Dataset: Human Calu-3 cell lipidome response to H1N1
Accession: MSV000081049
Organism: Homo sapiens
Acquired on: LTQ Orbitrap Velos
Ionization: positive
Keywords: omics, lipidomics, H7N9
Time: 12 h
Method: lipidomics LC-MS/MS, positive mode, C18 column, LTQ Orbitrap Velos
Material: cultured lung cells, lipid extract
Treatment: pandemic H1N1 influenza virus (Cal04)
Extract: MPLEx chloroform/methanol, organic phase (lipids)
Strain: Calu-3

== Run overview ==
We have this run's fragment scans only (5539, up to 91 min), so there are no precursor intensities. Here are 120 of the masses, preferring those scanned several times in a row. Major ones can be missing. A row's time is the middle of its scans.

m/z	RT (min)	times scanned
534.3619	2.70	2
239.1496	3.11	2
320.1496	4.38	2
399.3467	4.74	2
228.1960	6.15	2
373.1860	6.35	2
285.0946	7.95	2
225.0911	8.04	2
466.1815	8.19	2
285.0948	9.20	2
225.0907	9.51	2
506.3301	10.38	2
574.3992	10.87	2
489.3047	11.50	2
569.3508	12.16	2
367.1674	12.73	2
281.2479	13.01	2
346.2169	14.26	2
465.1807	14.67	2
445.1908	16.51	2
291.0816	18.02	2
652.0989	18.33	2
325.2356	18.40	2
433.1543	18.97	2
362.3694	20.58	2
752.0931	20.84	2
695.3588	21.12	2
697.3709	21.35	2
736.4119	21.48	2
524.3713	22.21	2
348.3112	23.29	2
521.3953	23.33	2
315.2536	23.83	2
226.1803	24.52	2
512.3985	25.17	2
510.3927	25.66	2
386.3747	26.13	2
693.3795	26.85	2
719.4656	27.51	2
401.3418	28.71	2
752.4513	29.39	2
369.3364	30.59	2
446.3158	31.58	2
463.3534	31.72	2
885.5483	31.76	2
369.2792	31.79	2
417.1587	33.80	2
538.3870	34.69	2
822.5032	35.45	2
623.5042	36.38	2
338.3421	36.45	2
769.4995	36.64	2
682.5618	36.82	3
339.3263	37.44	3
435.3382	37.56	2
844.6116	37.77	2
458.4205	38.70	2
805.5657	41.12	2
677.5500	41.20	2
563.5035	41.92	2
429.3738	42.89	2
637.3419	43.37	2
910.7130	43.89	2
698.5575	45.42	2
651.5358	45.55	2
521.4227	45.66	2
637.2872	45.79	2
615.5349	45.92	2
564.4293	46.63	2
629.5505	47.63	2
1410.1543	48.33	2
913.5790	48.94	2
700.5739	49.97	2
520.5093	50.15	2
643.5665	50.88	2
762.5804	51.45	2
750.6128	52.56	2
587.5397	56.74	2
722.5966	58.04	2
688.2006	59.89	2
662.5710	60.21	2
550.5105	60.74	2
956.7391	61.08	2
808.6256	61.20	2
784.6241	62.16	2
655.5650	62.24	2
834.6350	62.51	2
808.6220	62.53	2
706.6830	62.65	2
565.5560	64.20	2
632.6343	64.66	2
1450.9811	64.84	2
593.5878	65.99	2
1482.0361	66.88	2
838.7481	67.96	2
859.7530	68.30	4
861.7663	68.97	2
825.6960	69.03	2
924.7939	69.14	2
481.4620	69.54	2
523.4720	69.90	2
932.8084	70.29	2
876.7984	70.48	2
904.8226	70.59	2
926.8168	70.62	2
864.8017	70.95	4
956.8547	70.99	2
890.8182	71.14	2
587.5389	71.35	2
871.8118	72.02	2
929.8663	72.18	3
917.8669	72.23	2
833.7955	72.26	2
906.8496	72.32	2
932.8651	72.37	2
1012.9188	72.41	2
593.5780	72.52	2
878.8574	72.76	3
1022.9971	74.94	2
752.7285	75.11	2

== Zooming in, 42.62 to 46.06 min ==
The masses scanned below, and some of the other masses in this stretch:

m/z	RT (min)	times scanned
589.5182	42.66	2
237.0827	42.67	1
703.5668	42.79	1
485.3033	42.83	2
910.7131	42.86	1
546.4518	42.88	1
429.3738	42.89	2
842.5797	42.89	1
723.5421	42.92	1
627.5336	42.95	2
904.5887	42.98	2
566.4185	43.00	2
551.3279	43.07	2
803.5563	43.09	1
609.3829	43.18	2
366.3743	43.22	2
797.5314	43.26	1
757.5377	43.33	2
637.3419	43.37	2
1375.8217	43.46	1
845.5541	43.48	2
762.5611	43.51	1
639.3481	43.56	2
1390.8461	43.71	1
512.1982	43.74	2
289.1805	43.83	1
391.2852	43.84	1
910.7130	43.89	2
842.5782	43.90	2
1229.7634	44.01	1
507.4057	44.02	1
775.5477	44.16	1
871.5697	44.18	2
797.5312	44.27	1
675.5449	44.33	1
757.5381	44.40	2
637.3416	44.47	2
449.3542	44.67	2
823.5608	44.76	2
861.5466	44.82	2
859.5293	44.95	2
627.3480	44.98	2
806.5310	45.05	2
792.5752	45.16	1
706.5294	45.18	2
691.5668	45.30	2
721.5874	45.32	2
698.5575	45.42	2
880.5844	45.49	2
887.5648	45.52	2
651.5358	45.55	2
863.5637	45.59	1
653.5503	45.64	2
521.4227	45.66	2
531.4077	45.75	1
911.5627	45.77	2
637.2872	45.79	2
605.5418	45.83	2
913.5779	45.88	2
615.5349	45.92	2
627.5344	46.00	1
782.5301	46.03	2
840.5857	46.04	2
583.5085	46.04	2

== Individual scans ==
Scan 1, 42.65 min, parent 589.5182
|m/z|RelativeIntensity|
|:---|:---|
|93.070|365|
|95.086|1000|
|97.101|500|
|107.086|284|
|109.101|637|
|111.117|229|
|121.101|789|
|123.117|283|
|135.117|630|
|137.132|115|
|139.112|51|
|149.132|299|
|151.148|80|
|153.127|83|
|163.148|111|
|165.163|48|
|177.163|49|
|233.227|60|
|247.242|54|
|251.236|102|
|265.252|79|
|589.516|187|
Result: Ion C38H69O4+, likely [M+H-H2O]+ of C38H70O5; structure open. Estimated probability 0.94.
Peaks: 93.070 C7H9+ | 95.086 C7H11+ | 97.101 C7H13+ | 107.086 C8H11+ | 109.101 C8H13+ | 111.117 C8H15+ | 121.101 C9H13+ | 123.117 C9H15+ | 135.117 C10H15+ | 137.132 C10H17+ | 139.112 C9H15O+ | 149.132 C11H17+ | 151.148 C11H19+ | 153.127 C10H17O+ | 163.148 C12H19+ | 165.163 C12H21+ | 177.163 C13H21+ | 233.227 C17H29+ | 247.242 C18H31+ | 251.236 C17H31O+ | 265.252 C18H33O+ | 589.516 C38H69O4+ precursor

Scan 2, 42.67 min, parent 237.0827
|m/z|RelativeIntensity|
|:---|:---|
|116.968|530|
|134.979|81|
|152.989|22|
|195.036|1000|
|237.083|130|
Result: Likely inorganic or metal-containing ion. Estimated probability 0.93.

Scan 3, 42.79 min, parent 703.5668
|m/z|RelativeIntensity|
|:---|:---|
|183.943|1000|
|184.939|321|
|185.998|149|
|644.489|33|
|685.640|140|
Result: Tentative composition C39H78N2O6P+. The selected precursor is its M+2 isotope peak.

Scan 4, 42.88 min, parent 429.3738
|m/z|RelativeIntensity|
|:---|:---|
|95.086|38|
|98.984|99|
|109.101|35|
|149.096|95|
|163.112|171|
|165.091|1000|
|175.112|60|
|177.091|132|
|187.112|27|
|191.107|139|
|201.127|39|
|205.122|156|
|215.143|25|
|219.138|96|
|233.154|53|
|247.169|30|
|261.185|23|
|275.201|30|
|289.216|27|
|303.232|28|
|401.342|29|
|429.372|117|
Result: Ion formula C29H49O2+; adduct and structure open. Estimated probability 0.99.
Peaks: 149.096 C10H13O+ | 163.112 C11H15O+ | 165.091 C10H13O2+ | 175.112 C12H15O+ | 177.091 C11H13O2+ | 191.107 C12H15O2+ | 205.122 C13H17O2+ | 219.138 C14H19O2+ | 233.154 C15H21O2+ | 429.372 C29H49O2+ precursor

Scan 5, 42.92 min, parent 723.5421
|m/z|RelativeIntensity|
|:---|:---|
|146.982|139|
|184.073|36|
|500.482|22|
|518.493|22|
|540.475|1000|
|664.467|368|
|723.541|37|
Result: [M+Na]+ of SM 34:2;O2, C39H77N2O6P. Estimated probability 0.99.
Peaks: 146.982 C2H5NaO4P+ | 540.475 C34H63NNaO2+ | 664.467 C36H68NNaO6P+ (loss of C3H9N) | 723.541 C39H77N2NaO6P+ precursor

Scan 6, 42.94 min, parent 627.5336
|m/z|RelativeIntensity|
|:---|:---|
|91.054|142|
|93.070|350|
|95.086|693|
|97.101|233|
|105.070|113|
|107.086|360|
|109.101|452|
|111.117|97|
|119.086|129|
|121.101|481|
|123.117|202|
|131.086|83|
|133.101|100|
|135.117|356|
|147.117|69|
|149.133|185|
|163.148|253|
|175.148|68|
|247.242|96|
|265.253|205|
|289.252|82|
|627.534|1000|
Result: Ion C41H71O4+, likely [M+H-H2O]+ of C41H72O5; structure open. Estimated probability 0.99.
Peaks: 91.054 C7H7+ | 93.070 C7H9+ | 95.086 C7H11+ | 97.101 C7H13+ | 105.070 C8H9+ | 107.086 C8H11+ | 109.101 C8H13+ | 111.117 C8H15+ | 119.086 C9H11+ | 121.101 C9H13+ | 123.117 C9H15+ | 131.086 C10H11+ | 133.101 C10H13+ | 135.117 C10H15+ | 147.117 C11H15+ | 149.133 C11H17+ | 163.148 C12H19+ | 175.148 C13H19+ | 247.242 C18H31+ | 265.253 C18H33O+ | 289.252 C20H33O+ | 627.534 C41H71O4+ precursor

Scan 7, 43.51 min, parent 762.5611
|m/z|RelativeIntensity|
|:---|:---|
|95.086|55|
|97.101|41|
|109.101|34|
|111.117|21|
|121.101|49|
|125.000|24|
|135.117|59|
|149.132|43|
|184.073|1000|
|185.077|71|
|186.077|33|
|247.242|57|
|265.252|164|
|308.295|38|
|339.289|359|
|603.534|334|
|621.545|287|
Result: Ion formula C41H81NO9P+; adduct and structure open. Estimated probability 0.96. Class: Glycerophospholipids.
Peaks: 95.086 C7H11+ | 97.101 C7H13+ | 121.101 C9H13+ | 135.117 C10H15+ | 149.132 C11H17+ | 184.073 C5H15NO4P+ | 247.242 C18H31+ | 265.252 C18H33O+ | 339.289 C21H39O3+ | 603.534 C39H71O4+ | 621.545 C39H73O5+

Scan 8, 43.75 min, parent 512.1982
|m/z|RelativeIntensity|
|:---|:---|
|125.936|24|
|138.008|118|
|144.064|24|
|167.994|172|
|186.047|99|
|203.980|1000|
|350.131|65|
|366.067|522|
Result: Ion formula C20H34NO14+; adduct and structure open. This scan alone may not settle the call.

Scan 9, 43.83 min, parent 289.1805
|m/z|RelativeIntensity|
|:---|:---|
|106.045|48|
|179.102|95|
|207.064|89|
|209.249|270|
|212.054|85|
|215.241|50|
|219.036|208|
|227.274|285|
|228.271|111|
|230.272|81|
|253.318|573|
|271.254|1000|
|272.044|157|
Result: Ion formula C18H25O3+; adduct and structure open. This scan alone may not settle the call. Some main peaks are unassigned, so the spectrum may be mixed.

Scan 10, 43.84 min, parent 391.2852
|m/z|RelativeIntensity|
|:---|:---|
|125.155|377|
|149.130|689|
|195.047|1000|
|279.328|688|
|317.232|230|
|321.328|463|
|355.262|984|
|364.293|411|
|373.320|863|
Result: Ion C24H39O4+, likely [M+H]+ of C24H38O4; structure open.

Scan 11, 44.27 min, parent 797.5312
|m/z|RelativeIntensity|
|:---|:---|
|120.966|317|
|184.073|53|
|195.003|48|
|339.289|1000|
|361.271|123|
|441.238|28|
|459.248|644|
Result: Tentative composition C42H79NaO10P+.
Peaks: 195.003 C3H9NaO6P+ | 339.289 C21H39O3+ | 361.271 C21H38NaO3+ | 459.248 C21H41NaO7P+

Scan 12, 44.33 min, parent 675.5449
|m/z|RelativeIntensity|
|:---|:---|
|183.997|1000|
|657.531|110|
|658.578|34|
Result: Tentative composition C37H76N2O6P+. This scan alone may not settle the call. Some main peaks are unassigned, so the spectrum may be mixed.

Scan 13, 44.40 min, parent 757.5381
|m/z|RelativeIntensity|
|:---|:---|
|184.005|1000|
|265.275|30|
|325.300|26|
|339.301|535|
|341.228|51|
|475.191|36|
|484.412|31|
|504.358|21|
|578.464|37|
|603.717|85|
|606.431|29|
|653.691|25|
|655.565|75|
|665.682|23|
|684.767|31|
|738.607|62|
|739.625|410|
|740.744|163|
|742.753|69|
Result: Tentative composition C42H78O9P+. This scan alone may not settle the call. Some main peaks are unassigned, so the spectrum may be mixed.

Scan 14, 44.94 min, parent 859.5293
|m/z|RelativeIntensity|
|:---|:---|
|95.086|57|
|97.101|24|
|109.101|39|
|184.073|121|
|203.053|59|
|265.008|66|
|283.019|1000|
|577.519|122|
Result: Ion C43H81NaO13P+, likely [M+Na]+ of C43H81O13P; structure open. Estimated probability 0.87. Class: Glycerophospholipids.
Peaks: 95.086 C7H11+ | 203.053 C6H12NaO6+ | 265.008 C6H11NaO8P+ | 283.019 C6H13NaO9P+

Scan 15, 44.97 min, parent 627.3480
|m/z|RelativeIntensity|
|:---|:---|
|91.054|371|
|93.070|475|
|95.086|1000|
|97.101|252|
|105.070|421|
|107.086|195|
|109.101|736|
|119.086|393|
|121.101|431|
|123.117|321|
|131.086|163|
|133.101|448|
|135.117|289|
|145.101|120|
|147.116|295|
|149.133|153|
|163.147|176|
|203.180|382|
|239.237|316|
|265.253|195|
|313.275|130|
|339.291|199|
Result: Ranked ion formulas (unconfirmed): C43H47O4+, score 0.19. Fragments with one fitting formula: 163.147 C12H19+, 149.133 C11H17+, 147.116 C11H15+, 145.101 C11H13+, 135.117 C10H15+, 133.101 C10H13+, 131.086 C10H11+, 123.117 C9H15+, 121.101 C9H13+, 119.086 C9H11+, 109.101 C8H13+, 107.086 C8H11+, 105.070 C8H9+, 97.101 C7H13+, 95.086 C7H11+, 93.070 C7H9+, 91.054 C7H7+.

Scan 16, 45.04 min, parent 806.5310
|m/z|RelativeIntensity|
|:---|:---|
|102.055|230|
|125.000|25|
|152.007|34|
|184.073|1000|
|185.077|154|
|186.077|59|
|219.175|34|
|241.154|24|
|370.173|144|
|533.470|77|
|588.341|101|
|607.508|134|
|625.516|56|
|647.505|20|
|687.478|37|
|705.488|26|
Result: Tentative composition C45H77NO9P+.
Peaks: 102.055 C4H8NO2+ | 184.073 C5H15NO4P+ | 588.341 C30H53O9P+•

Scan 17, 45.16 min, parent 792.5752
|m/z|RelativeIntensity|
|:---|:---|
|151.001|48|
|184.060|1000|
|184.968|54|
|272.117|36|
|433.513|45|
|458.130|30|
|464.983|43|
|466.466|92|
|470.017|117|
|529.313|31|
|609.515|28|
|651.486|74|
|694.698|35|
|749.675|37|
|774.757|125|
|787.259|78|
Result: Tentative composition C42H83NO10P+. Estimated probability 0.70. Class: Glycerophospholipids.
Peaks: 184.060 C8H10NO4+

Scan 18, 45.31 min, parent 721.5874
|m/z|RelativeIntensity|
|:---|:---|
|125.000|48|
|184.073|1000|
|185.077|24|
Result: Ion C39H82N2O7P+, likely [M+H]+ of C39H81N2O7P; structure open. Estimated probability 0.85.
Peaks: 125.000 C2H6O4P+ | 184.073 C5H15NO4P+

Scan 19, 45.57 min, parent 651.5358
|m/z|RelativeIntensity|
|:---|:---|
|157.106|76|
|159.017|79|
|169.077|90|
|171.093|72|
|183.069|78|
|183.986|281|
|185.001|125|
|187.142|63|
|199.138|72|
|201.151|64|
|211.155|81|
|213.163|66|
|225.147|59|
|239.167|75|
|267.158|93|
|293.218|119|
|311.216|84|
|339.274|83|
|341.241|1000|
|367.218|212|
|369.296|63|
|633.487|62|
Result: Ion formula C43H71O4+; adduct and structure open. This scan alone may not settle the call. Some main peaks are unassigned, so the spectrum may be mixed.

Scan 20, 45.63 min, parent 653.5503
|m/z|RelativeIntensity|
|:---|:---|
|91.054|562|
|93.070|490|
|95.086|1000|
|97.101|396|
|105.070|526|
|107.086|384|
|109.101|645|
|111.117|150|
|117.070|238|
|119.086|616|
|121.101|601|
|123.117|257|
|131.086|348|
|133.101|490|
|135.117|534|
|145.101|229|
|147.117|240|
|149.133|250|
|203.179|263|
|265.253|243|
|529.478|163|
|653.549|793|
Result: Ion formula C43H73O4+; adduct and structure open. Estimated probability 0.98. Class: Glycerolipids.
Peaks: 91.054 C7H7+ | 93.070 C7H9+ | 95.086 C7H11+ | 97.101 C7H13+ | 105.070 C8H9+ | 107.086 C8H11+ | 109.101 C8H13+ | 111.117 C8H15+ | 117.070 C9H9+ | 119.086 C9H11+ | 121.101 C9H13+ | 123.117 C9H15+ | 131.086 C10H11+ | 133.101 C10H13+ | 135.117 C10H15+ | 145.101 C11H13+ | 147.117 C11H15+ | 149.133 C11H17+ | 203.179 C15H23+ | 265.253 C18H33O+ | 653.549 C43H73O4+ precursor

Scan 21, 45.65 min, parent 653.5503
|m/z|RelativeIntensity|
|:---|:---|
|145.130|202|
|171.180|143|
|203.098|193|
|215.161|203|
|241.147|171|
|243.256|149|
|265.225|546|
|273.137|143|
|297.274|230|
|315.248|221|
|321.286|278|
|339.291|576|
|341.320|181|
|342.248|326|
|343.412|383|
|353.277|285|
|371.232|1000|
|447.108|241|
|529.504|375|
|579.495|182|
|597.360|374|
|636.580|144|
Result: Ion formula C43H73O4+; adduct and structure open. This scan alone may not settle the call. Some main peaks are unassigned, so the spectrum may be mixed.

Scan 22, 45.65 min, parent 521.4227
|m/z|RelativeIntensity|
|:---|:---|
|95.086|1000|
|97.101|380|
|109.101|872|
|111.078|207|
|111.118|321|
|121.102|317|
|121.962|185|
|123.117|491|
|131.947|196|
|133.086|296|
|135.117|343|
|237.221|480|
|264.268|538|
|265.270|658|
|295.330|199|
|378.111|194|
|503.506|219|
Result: Fragments with one fitting formula: 135.117 C10H15+, 123.117 C9H15+, 109.101 C8H13+, 97.101 C7H13+, 95.086 C7H11+.

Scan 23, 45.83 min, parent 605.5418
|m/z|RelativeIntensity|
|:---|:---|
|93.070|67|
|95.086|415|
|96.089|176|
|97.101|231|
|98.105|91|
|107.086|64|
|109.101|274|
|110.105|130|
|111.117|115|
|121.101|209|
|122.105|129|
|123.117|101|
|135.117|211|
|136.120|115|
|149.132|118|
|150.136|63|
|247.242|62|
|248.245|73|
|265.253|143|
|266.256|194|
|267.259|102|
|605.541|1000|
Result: Fragments with one fitting formula: 149.132 C11H17+, 135.117 C10H15+, 123.117 C9H15+, 121.101 C9H13+, 111.117 C8H15+, 109.101 C8H13+, 107.086 C8H11+, 97.101 C7H13+, 95.086 C7H11+, 93.070 C7H9+.

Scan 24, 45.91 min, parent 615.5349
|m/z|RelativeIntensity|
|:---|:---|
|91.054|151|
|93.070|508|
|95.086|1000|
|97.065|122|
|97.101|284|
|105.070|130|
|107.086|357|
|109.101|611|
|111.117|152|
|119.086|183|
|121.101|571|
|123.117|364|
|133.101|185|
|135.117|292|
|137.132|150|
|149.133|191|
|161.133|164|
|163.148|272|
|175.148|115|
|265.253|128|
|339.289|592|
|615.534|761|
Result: Ion C40H71O4+, likely [M+H-H2O]+ of C40H72O5; structure open. Estimated probability 0.86.
Peaks: 91.054 C7H7+ | 93.070 C7H9+ | 95.086 C7H11+ | 97.065 C6H9O+ | 97.101 C7H13+ | 105.070 C8H9+ | 107.086 C8H11+ | 109.101 C8H13+ | 111.117 C8H15+ | 119.086 C9H11+ | 121.101 C9H13+ | 123.117 C9H15+ | 133.101 C10H13+ | 135.117 C10H15+ | 137.132 C10H17+ | 149.133 C11H17+ | 161.133 C12H17+ | 163.148 C12H19+ | 175.148 C13H19+ | 265.253 C18H33O+ | 339.289 C21H39O3+ | 615.534 C40H71O4+ precursor

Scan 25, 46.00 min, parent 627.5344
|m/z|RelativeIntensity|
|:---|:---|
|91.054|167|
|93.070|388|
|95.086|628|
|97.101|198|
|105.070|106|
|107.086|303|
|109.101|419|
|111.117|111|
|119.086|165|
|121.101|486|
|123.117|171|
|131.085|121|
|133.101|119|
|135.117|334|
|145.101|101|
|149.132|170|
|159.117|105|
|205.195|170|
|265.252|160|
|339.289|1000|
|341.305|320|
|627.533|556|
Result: Ion C41H71O4+, likely [M+H-H2O]+ of C41H72O5; structure open. Estimated probability 0.96. Class: Glycerolipids.
Peaks: 91.054 C7H7+ | 93.070 C7H9+ | 95.086 C7H11+ | 97.101 C7H13+ | 105.070 C8H9+ | 107.086 C8H11+ | 109.101 C8H13+ | 111.117 C8H15+ | 119.086 C9H11+ | 121.101 C9H13+ | 123.117 C9H15+ | 131.085 C10H11+ | 133.101 C10H13+ | 135.117 C10H15+ | 145.101 C11H13+ | 149.132 C11H17+ | 159.117 C12H15+ | 205.195 C15H25+ | 265.252 C18H33O+ | 339.289 C21H39O3+ | 341.305 C21H41O3+ | 627.533 C41H71O4+ precursor

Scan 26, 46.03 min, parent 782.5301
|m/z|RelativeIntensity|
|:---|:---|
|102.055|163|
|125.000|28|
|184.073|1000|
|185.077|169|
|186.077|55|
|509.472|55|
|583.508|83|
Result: Tentative composition C43H77NO9P+.
Peaks: 102.055 C4H8NO2+ | 184.073 C5H15NO4P+ | 509.472 C36H61O+ | 583.508 C39H67O3+

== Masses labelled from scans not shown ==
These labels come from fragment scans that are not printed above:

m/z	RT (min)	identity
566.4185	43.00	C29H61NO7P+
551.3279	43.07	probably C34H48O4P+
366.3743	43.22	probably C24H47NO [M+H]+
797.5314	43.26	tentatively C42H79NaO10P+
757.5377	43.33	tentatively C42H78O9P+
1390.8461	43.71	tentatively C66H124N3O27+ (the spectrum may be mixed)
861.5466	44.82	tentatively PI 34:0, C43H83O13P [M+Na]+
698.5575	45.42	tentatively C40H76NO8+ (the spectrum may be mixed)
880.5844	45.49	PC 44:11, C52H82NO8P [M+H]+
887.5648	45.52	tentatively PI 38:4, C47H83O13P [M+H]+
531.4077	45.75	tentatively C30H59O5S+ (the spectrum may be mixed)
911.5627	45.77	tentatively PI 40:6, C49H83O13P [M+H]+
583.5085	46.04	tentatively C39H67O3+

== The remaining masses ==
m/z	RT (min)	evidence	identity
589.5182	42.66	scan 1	probably C38H70O5 [M+H-H2O]+
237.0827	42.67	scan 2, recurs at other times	probably an inorganic or metal-containing ion (perhaps background, or a peak's tail)
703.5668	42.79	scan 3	perhaps an isotope peak of C39H78N2O6P+
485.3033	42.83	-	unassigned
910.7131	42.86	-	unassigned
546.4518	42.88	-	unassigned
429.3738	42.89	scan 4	C29H49O2+
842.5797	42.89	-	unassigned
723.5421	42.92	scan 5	SM 34:2;O2, C39H77N2O6P [M+Na]+
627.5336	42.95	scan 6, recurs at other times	probably C41H72O5 [M+H-H2O]+ (perhaps background, or a peak's tail)
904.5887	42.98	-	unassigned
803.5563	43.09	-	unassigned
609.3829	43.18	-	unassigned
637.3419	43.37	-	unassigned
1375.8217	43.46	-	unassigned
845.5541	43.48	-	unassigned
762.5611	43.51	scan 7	C41H81NO9P+
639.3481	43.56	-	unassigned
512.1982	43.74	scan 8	probably C20H34NO14+
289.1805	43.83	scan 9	probably C18H25O3+ (the spectrum may be mixed)
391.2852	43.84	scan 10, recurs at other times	probably C24H38O4 [M+H]+ (perhaps background, or a peak's tail)
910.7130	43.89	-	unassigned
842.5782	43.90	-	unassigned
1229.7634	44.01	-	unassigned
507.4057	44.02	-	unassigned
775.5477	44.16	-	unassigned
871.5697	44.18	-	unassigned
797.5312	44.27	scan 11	tentatively C42H79NaO10P+
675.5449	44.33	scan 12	tentatively C37H76N2O6P+ (the spectrum may be mixed)
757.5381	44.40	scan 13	tentatively C42H78O9P+ (the spectrum may be mixed)
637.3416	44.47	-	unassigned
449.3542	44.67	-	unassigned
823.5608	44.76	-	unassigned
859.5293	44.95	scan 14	probably C43H81O13P [M+Na]+
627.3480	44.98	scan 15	unassigned
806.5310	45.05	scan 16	tentatively C45H77NO9P+
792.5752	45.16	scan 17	tentatively C42H83NO10P+
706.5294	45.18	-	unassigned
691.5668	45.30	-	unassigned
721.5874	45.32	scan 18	probably C39H81N2O7P [M+H]+
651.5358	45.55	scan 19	probably C43H71O4+ (the spectrum may be mixed)
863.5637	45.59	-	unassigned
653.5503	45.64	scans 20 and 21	C43H73O4+
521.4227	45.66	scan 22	unassigned
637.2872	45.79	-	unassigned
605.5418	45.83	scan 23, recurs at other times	unassigned (perhaps background, or a peak's tail)
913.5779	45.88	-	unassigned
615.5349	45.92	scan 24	probably C40H72O5 [M+H-H2O]+
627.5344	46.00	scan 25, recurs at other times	probably C41H72O5 [M+H-H2O]+ (perhaps background, or a peak's tail)
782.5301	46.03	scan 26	tentatively C43H77NO9P+
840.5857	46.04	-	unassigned